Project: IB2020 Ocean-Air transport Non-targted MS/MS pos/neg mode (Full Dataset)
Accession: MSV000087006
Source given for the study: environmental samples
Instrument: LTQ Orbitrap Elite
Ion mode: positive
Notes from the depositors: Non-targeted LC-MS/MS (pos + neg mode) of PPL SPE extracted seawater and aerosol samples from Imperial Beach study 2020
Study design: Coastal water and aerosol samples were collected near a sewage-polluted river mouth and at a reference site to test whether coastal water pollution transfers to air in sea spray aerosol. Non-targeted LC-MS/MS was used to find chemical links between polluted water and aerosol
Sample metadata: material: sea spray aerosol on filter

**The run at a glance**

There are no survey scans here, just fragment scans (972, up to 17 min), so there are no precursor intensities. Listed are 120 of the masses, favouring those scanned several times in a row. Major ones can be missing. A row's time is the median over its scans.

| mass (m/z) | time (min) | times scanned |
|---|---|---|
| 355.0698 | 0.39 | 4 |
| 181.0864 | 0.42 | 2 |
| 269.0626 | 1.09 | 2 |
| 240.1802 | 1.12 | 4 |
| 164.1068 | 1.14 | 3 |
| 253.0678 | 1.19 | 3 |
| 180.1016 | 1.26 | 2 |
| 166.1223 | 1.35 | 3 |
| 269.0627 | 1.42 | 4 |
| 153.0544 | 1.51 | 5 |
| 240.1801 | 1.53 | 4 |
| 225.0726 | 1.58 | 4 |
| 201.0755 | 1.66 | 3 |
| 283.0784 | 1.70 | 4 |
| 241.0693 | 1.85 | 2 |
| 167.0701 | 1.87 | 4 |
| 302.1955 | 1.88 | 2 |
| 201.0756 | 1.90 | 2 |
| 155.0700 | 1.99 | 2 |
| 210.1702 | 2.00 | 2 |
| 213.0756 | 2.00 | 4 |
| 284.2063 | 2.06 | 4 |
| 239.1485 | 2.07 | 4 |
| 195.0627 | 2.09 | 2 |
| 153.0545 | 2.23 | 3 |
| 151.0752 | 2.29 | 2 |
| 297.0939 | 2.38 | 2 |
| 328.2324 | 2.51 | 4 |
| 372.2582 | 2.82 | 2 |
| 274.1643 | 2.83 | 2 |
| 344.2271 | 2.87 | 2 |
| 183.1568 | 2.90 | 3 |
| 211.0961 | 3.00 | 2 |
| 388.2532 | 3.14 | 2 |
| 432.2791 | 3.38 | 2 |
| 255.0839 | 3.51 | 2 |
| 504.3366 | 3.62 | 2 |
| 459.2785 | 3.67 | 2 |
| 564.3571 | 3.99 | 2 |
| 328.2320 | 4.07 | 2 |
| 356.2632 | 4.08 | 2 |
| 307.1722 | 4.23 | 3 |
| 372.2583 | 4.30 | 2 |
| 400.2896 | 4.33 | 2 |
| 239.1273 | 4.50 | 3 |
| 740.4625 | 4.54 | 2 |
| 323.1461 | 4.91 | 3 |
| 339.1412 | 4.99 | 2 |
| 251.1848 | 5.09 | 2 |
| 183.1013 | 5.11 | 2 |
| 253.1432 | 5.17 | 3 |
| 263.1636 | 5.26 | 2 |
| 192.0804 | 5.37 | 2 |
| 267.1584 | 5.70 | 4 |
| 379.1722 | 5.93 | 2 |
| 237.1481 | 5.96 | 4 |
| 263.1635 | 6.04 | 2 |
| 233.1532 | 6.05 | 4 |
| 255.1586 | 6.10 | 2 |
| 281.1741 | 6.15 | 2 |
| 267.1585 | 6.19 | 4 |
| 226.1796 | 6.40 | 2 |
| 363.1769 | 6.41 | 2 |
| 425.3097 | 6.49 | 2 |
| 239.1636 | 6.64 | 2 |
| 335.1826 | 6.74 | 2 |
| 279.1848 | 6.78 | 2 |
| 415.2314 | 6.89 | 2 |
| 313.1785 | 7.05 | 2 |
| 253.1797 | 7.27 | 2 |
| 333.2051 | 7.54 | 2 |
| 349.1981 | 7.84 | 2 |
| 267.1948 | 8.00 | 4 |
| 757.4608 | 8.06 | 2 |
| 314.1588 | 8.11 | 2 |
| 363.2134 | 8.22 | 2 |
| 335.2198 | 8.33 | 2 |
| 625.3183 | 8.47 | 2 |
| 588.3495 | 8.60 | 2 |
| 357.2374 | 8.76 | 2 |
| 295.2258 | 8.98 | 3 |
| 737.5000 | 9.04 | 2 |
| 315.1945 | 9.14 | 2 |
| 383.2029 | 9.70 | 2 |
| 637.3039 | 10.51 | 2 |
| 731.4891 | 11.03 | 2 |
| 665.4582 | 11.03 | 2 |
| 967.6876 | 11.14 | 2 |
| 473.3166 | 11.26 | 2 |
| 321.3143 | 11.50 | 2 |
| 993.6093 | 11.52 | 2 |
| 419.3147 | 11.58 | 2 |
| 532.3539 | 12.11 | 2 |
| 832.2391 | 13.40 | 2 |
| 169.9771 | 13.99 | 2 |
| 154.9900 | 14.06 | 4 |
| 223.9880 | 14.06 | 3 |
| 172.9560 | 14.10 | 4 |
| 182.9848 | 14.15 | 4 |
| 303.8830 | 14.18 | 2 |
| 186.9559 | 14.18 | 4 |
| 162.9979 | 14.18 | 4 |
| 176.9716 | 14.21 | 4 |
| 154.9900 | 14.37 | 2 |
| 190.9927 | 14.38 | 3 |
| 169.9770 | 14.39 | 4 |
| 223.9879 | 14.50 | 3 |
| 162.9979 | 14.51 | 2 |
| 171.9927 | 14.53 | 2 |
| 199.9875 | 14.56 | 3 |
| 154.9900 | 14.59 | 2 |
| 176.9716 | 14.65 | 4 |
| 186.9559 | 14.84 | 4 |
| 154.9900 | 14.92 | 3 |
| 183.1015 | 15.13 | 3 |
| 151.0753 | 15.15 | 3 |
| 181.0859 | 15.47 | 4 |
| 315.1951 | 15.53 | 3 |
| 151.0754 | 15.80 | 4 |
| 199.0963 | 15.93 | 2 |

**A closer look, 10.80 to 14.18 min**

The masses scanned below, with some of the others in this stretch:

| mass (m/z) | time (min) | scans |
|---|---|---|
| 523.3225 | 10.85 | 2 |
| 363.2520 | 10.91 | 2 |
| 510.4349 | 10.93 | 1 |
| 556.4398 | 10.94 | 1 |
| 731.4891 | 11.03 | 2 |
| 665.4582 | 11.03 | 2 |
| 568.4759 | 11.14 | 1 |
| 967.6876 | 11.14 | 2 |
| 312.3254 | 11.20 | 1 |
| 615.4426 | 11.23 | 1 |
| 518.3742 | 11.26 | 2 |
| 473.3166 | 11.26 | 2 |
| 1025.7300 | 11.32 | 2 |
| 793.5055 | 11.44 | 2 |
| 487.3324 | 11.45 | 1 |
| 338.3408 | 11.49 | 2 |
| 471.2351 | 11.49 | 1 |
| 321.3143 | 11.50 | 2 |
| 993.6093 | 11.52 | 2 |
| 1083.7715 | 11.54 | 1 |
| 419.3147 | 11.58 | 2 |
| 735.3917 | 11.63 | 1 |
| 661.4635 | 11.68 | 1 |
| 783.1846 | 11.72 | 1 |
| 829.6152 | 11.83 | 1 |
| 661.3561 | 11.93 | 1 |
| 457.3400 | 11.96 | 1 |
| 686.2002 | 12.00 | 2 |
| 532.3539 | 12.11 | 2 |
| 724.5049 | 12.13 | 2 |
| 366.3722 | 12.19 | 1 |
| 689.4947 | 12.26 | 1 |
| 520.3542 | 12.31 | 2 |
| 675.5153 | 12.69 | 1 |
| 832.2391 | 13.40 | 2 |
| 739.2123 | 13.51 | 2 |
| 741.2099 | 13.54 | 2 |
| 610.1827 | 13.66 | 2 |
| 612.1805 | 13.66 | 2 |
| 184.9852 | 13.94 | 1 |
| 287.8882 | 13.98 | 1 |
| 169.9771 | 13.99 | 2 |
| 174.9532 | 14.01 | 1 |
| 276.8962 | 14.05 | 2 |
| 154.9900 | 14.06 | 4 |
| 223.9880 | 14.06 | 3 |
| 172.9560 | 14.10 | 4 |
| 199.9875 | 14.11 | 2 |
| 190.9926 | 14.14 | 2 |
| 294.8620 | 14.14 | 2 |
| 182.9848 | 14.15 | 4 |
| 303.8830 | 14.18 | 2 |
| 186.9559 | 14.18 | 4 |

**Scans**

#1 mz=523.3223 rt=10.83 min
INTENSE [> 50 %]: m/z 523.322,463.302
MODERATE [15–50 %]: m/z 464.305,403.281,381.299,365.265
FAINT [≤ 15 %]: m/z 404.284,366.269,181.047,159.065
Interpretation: [M+Na]+ of C27H48O8; a weak lead is 2,3-diacetyloxypropyl 12-acetyloxyoctadecanoate, CCCCCCC(CCCCCCCCCCC(=O)OCC(COC(C)=O)OC(C)=O)OC(C)=O or something close to it.
Peak assignments:
  m/z 523.322 C27H48NaO8+ precursor
  m/z 463.302 C25H44NaO6+ loss of C2H4O2
  m/z 403.281 C23H40NaO4+ loss of C4H8O4
  m/z 381.299 C23H41O4+ loss of C4H7NaO4
  m/z 365.265 C20H38NaO4+ loss of C7H10O4
  m/z 181.047 C7H10NaO4+
  m/z 159.065 C7H11O4+
Ranked candidates for C27H48O8 [M+Na]+:
  2,3-diacetyloxypropyl 12-acetyloxyoctadecanoate, CCCCCCC(CCCCCCCCCCC(=O)OCC(COC(C)=O)OC(C)=O)OC(C)=O (0.37)
  1,3-diacetyloxypropan-2-yl 12-acetyloxyoctadecanoate, CCCCCCC(CCCCCCCCCCC(=O)OC(COC(C)=O)COC(C)=O)OC(C)=O (0.07)
  CCCCCCCC(CCCCCCCCCC(=O)OCC(COC(C)=O)OC(C)=O)OC(C)=O (0.06)
  2,3-diacetyloxypropyl 3-acetyloxyoctadecanoate, CCCCCCCCCCCCCCCC(CC(=O)OCC(COC(C)=O)OC(C)=O)OC(C)=O (0.03)
  other (0.47)

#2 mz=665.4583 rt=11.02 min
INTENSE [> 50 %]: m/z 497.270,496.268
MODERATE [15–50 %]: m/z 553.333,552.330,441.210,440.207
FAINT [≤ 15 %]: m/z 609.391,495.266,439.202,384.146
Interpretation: Ion formula probably C42H64O4P+. The selected precursor is its M+2 isotope peak.

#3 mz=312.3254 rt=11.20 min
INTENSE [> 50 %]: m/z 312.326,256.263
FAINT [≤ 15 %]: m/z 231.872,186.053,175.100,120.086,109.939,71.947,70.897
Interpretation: Likely formula C20H41NO ([M+H]+, ion C20H42NO+).
Peak assignments:
  m/z 312.326 C20H42NO+ precursor
  m/z 256.263 C16H34NO+ loss of C4H8
Ranked candidates for C20H41NO [M+H]+:
  N-tert-butylhexadecanamide, CCCCCCCCCCCCCCCC(=O)NC(C)(C)C (0.20)
  Palmitamide, N-isobutyl-, CCCCCCCCCCCCCCCC(=O)NCC(C)C (0.06)
  N-butylhexadecanamide, CCCCCCCCCCCCCCCC(=O)NCCCC (0.04)
  other (0.70)

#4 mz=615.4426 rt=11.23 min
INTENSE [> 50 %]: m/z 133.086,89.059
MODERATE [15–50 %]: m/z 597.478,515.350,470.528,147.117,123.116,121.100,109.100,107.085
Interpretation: Likely formula C32H64O9 ([M+Na]+, ion C32H64NaO9+). This ion alone may not settle the call.
Peak assignments:
  m/z 147.117 C11H15+
  m/z 123.116 C9H15+
  m/z 121.100 C9H13+
  m/z 109.100 C8H13+
  m/z 107.085 C8H11+

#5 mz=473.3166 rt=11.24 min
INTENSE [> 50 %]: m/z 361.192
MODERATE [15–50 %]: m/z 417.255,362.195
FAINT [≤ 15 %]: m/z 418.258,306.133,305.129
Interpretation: Likely formula C29H45O3P ([M+H]+, ion C29H46O3P+).
Peak assignments:
  m/z 417.255 C25H38O3P+ loss of C4H8
  m/z 361.192 C21H30O3P+ loss of C8H16
  m/z 305.129 C17H22O3P+ loss of C12H24

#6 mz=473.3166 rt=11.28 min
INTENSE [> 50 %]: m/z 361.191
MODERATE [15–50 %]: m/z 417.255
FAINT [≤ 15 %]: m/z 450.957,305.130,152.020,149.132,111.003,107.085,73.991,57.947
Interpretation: Likely formula C29H45O3P ([M+H]+, ion C29H46O3P+). Likely class: Benzene and substituted derivatives. This scan alone may not settle the call.
Peak assignments:
  m/z 361.191 C21H30O3P+ loss of C8H16
  m/z 149.132 C11H17+
  m/z 107.085 C8H11+
Ranked candidates for C29H45O3P [M+H]+:
  bis(2,4-ditert-butylphenyl) methyl phosphite, COP(Oc1ccc(C(C)(C)C)cc1C(C)(C)C)Oc1ccc(C(C)(C)C)cc1C(C)(C)C (0.19)
  CC(C)(C)c1ccc(OP(C)(=O)Oc2ccc(C(C)(C)C)cc2C(C)(C)C)c(C(C)(C)C)c1 (0.10)
  other (0.71)

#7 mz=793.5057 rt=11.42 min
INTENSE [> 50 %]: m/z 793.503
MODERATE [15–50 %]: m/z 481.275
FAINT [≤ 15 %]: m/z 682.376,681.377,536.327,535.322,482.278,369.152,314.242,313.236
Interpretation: Ion formula probably C42H74NaO12+.
Peak assignments:
  m/z 793.503 C42H74NaO12+ precursor
  m/z 535.322 C28H48NaO8+
  m/z 481.275 C24H42NaO8+
  m/z 369.152 C16H26NaO8+
  m/z 313.236 C18H33O4+
Ranked candidates for C42H74O12 [M+Na]+:
  CCCCC(CC)COC(=O)CCCCC(=O)OCC(C)COC(=O)CCCCC(=O)OCC(C)COC(=O)CCCCC(=O)OCC(CC)CCCC (in silico) (0.11)
  other (0.89)

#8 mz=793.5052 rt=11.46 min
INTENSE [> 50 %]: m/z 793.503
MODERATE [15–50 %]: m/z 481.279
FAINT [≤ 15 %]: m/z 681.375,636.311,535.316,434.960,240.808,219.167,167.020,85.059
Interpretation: Ion formula probably C42H74NaO12+. This scan alone may not settle the call.

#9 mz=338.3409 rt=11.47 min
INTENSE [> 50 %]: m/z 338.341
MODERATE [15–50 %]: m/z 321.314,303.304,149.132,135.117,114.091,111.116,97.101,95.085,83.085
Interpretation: [M+H]+ of FA 22:1 amide, C22H43NO; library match, given at the level the spectrum supports. Double-bond position and branching are not determined.
Peak assignments:
  m/z 338.341 C22H44NO+ precursor
  m/z 321.314 C22H41O+ loss of NH3
  m/z 303.304 C22H39+ loss of H2O + NH3
  m/z 149.132 C11H17+
  m/z 135.117 C10H15+
  m/z 114.091 C6H12NO+
  m/z 111.116 C8H15+
  m/z 97.101 C7H13+
  m/z 95.085 C7H11+
  m/z 83.085 C6H11+

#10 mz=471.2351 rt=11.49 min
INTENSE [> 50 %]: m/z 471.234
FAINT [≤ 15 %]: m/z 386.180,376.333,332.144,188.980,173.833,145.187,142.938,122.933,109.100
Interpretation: By mass alone: 109.100 C8H13+.

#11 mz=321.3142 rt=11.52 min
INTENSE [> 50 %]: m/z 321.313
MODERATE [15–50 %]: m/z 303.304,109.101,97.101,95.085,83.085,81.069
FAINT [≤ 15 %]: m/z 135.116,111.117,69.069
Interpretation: Elutes with scan 9, and the two masses fit one molecule, C22H43NO, as [M+H]+ there and [M+H-NH3]+ here. The ion is then C22H41O+.
Peak assignments:
  m/z 321.313 C22H41O+ precursor
  m/z 303.304 C22H39+ loss of H2O
  m/z 135.116 C10H15+ loss of C12H26O
  m/z 111.117 C8H15+
  m/z 109.101 C8H13+
  m/z 97.101 C7H13+
  m/z 95.085 C7H11+
  m/z 83.085 C6H11+
  m/z 81.069 C6H9+
  m/z 69.069 C5H9+

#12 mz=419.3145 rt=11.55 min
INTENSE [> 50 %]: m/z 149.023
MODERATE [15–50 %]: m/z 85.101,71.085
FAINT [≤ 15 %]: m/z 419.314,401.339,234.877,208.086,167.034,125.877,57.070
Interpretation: Tentative formulas, best first: C26H43O4+ 0.85. Top candidate: [M+H]+ of C26H42O4. Assuming C26H43O4+: peaks explained: 167.034 C8H7O4+, 149.023 C8H5O3+, 85.101 C6H13+, 71.085 C5H11+, 57.070 C4H9+. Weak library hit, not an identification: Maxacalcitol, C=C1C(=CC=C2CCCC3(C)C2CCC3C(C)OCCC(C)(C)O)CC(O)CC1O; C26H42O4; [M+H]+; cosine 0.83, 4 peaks.

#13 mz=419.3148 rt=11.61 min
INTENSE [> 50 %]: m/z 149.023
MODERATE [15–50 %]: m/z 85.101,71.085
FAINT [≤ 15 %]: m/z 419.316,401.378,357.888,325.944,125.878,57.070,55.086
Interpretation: Tentative formulas, best first: C26H43O4+ 0.81. Top candidate: [M+H]+ of C26H42O4. Assuming C26H43O4+: fragments: 149.023 C8H5O3+, 85.101 C6H13+, 71.085 C5H11+, 57.070 C4H9+.

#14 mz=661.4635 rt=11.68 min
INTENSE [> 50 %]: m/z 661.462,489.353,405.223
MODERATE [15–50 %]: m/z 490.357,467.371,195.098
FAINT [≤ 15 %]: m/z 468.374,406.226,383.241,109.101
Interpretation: Ion formula probably C37H66NaO8+.
Peak assignments:
  m/z 661.462 C37H66NaO8+ precursor
  m/z 489.353 C28H50NaO5+ loss of C9H16O3
  m/z 467.371 C28H51O5+ loss of C9H15NaO3
  m/z 405.223 C21H34NaO6+
  m/z 383.241 C21H35O6+
  m/z 195.098 C9H16NaO3+
  m/z 109.101 C8H13+

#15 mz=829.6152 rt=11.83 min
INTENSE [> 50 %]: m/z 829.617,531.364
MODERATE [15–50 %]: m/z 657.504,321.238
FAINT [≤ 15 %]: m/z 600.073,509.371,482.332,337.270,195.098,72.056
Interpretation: Ion formula probably C48H86NaO9+.
Peak assignments:
  m/z 829.617 C48H86NaO9+ precursor
  m/z 657.504 C39H70NaO6+ loss of C9H16O3
  m/z 531.364 C30H52NaO6+
  m/z 337.270 C19H38NaO3+
  m/z 321.238 C18H34NaO3+
  m/z 195.098 C9H16NaO3+

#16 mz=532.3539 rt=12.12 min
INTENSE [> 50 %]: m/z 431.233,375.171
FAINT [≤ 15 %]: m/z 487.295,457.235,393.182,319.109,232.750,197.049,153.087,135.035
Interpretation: Neutral losses: C2H7N to 487.295. Tentative formulas, best first: C31H51NO4P+ 0.26.

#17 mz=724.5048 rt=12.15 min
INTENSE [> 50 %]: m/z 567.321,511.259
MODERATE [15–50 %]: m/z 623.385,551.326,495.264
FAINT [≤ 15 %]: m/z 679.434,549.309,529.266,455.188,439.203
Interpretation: Tentative formulas, best first: C44H71NO5P+ 0.09.

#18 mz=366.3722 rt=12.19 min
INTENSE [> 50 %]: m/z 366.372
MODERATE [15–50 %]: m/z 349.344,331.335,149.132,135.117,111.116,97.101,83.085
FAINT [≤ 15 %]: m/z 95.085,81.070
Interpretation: Ion formula C24H48NO+; adduct and structure open. Likely class: Fatty Acyls.
Peak assignments:
  m/z 366.372 C24H48NO+ precursor
  m/z 331.335 C24H43+ loss of H2O + NH3
  m/z 149.132 C11H17+
  m/z 135.117 C10H15+
  m/z 111.116 C8H15+
  m/z 97.101 C7H13+
  m/z 95.085 C7H11+
  m/z 83.085 C6H11+
  m/z 81.070 C6H9+

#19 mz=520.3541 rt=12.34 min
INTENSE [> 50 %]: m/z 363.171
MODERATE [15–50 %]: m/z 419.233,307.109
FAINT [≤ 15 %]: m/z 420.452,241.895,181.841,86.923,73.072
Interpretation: [M+NH4]+ of C30H47O4P; best candidate, uncertain: bis(2,4-ditert-butylphenyl) ethyl phosphate, CCOP(=O)(Oc1ccc(C(C)(C)C)cc1C(C)(C)C)Oc1ccc(C(C)(C)C)cc1C(C)(C)C.
Peak assignments:
  m/z 419.233 C24H36O4P+ loss of C6H15N
  m/z 363.171 C20H28O4P+ loss of C10H23N
  m/z 307.109 C16H20O4P+
Ranked candidates for C30H47O4P [M+NH4]+:
  bis(2,4-ditert-butylphenyl) ethyl phosphate, CCOP(=O)(Oc1ccc(C(C)(C)C)cc1C(C)(C)C)Oc1ccc(C(C)(C)C)cc1C(C)(C)C (0.62)
  other (0.38)

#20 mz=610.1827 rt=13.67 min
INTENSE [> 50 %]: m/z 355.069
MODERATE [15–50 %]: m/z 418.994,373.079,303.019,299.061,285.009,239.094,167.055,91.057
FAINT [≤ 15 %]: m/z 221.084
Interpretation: Likely siloxane background ion.

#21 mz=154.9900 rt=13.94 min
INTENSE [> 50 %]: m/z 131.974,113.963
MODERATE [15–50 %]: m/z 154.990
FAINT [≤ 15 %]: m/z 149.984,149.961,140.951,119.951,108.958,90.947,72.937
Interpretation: Likely inorganic or metal-containing ion.

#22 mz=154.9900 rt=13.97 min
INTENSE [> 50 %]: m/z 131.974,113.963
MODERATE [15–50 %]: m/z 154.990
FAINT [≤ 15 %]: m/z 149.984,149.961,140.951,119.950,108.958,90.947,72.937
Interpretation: Likely inorganic or metal-containing ion.

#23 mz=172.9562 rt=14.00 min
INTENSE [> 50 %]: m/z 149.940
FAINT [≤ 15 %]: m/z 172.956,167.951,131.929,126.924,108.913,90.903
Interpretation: Likely inorganic or metal-containing ion.

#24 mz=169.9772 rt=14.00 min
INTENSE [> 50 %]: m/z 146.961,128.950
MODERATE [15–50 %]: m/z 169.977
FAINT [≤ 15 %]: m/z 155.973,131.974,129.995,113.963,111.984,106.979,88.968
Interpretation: Likely inorganic or metal-containing ion.

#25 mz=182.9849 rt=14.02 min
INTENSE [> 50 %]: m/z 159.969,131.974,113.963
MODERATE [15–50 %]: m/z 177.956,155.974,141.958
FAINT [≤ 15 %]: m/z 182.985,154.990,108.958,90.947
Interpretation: Likely inorganic or metal-containing ion.

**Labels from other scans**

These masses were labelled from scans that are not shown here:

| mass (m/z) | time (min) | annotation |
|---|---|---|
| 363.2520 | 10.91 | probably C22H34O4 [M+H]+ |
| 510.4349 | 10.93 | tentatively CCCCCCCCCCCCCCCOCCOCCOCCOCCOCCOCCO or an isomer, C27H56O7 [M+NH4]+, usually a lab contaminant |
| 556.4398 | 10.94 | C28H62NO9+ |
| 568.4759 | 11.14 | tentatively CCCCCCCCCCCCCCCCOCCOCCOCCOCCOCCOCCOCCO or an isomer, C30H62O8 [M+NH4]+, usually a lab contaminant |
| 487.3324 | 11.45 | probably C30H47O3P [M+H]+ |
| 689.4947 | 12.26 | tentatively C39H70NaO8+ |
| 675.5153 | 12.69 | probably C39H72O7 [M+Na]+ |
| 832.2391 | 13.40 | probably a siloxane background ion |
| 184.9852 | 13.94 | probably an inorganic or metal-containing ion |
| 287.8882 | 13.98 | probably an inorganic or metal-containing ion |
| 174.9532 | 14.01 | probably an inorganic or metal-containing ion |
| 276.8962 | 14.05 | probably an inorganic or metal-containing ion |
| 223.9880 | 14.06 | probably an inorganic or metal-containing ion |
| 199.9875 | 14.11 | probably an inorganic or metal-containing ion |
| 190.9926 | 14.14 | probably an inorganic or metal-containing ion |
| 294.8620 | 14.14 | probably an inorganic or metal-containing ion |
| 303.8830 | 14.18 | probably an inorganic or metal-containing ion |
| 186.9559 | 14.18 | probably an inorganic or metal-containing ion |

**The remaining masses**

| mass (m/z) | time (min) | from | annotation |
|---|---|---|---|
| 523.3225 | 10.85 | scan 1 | tentatively 2,3-diacetyloxypropyl 12-acetyloxyoctadecanoate or an isomer, C27H48O8 [M+Na]+ |
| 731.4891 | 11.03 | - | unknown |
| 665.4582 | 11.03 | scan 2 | perhaps an isotope peak of C42H64O4P+ |
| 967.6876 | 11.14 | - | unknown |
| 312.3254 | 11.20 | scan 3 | probably C20H41NO [M+H]+ |
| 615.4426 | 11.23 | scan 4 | probably C32H64O9 [M+Na]+ |
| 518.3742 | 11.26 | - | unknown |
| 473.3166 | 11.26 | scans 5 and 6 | probably C29H45O3P [M+H]+ |
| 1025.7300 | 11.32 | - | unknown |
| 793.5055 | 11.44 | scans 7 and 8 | tentatively C42H74NaO12+ |
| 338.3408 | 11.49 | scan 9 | putatively FA 22:1 amide, C22H43NO [M+H]+, usually a lab contaminant |
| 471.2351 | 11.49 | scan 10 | unknown |
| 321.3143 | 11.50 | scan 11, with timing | probably [M+H-NH3]+ of the molecule that gives 338.3408 (putatively FA 22:1 amide), usually a lab contaminant |
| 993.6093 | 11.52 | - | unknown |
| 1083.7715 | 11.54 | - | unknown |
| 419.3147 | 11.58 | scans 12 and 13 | unknown |
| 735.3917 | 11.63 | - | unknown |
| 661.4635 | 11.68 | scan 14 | tentatively C37H66NaO8+ |
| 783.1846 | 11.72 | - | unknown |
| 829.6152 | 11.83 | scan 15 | tentatively C48H86NaO9+ |
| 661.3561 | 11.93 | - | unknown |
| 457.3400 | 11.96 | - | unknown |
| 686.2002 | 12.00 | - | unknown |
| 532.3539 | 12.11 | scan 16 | unknown |
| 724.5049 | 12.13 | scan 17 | unknown |
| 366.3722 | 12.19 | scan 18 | C24H48NO+ |
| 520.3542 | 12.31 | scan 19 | tentatively bis(2,4-ditert-butylphenyl) ethyl phosphate, C30H47O4P [M+NH4]+, usually a lab contaminant |
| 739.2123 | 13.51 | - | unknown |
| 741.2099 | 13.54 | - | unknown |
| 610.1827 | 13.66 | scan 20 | probably a siloxane background ion |
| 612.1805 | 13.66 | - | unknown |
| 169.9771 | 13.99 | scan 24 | probably an inorganic or metal-containing ion |
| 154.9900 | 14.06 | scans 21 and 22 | probably an inorganic or metal-containing ion |
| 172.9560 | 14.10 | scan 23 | probably an inorganic or metal-containing ion |
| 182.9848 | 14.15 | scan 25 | probably an inorganic or metal-containing ion |

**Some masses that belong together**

- At 11.49 min, 2 masses probably come from one molecule, putatively FA 22:1 amide (C22H43NO), usually a lab contaminant: 338.3408 [M+H]+ and 321.3143 [M+H-NH3]+.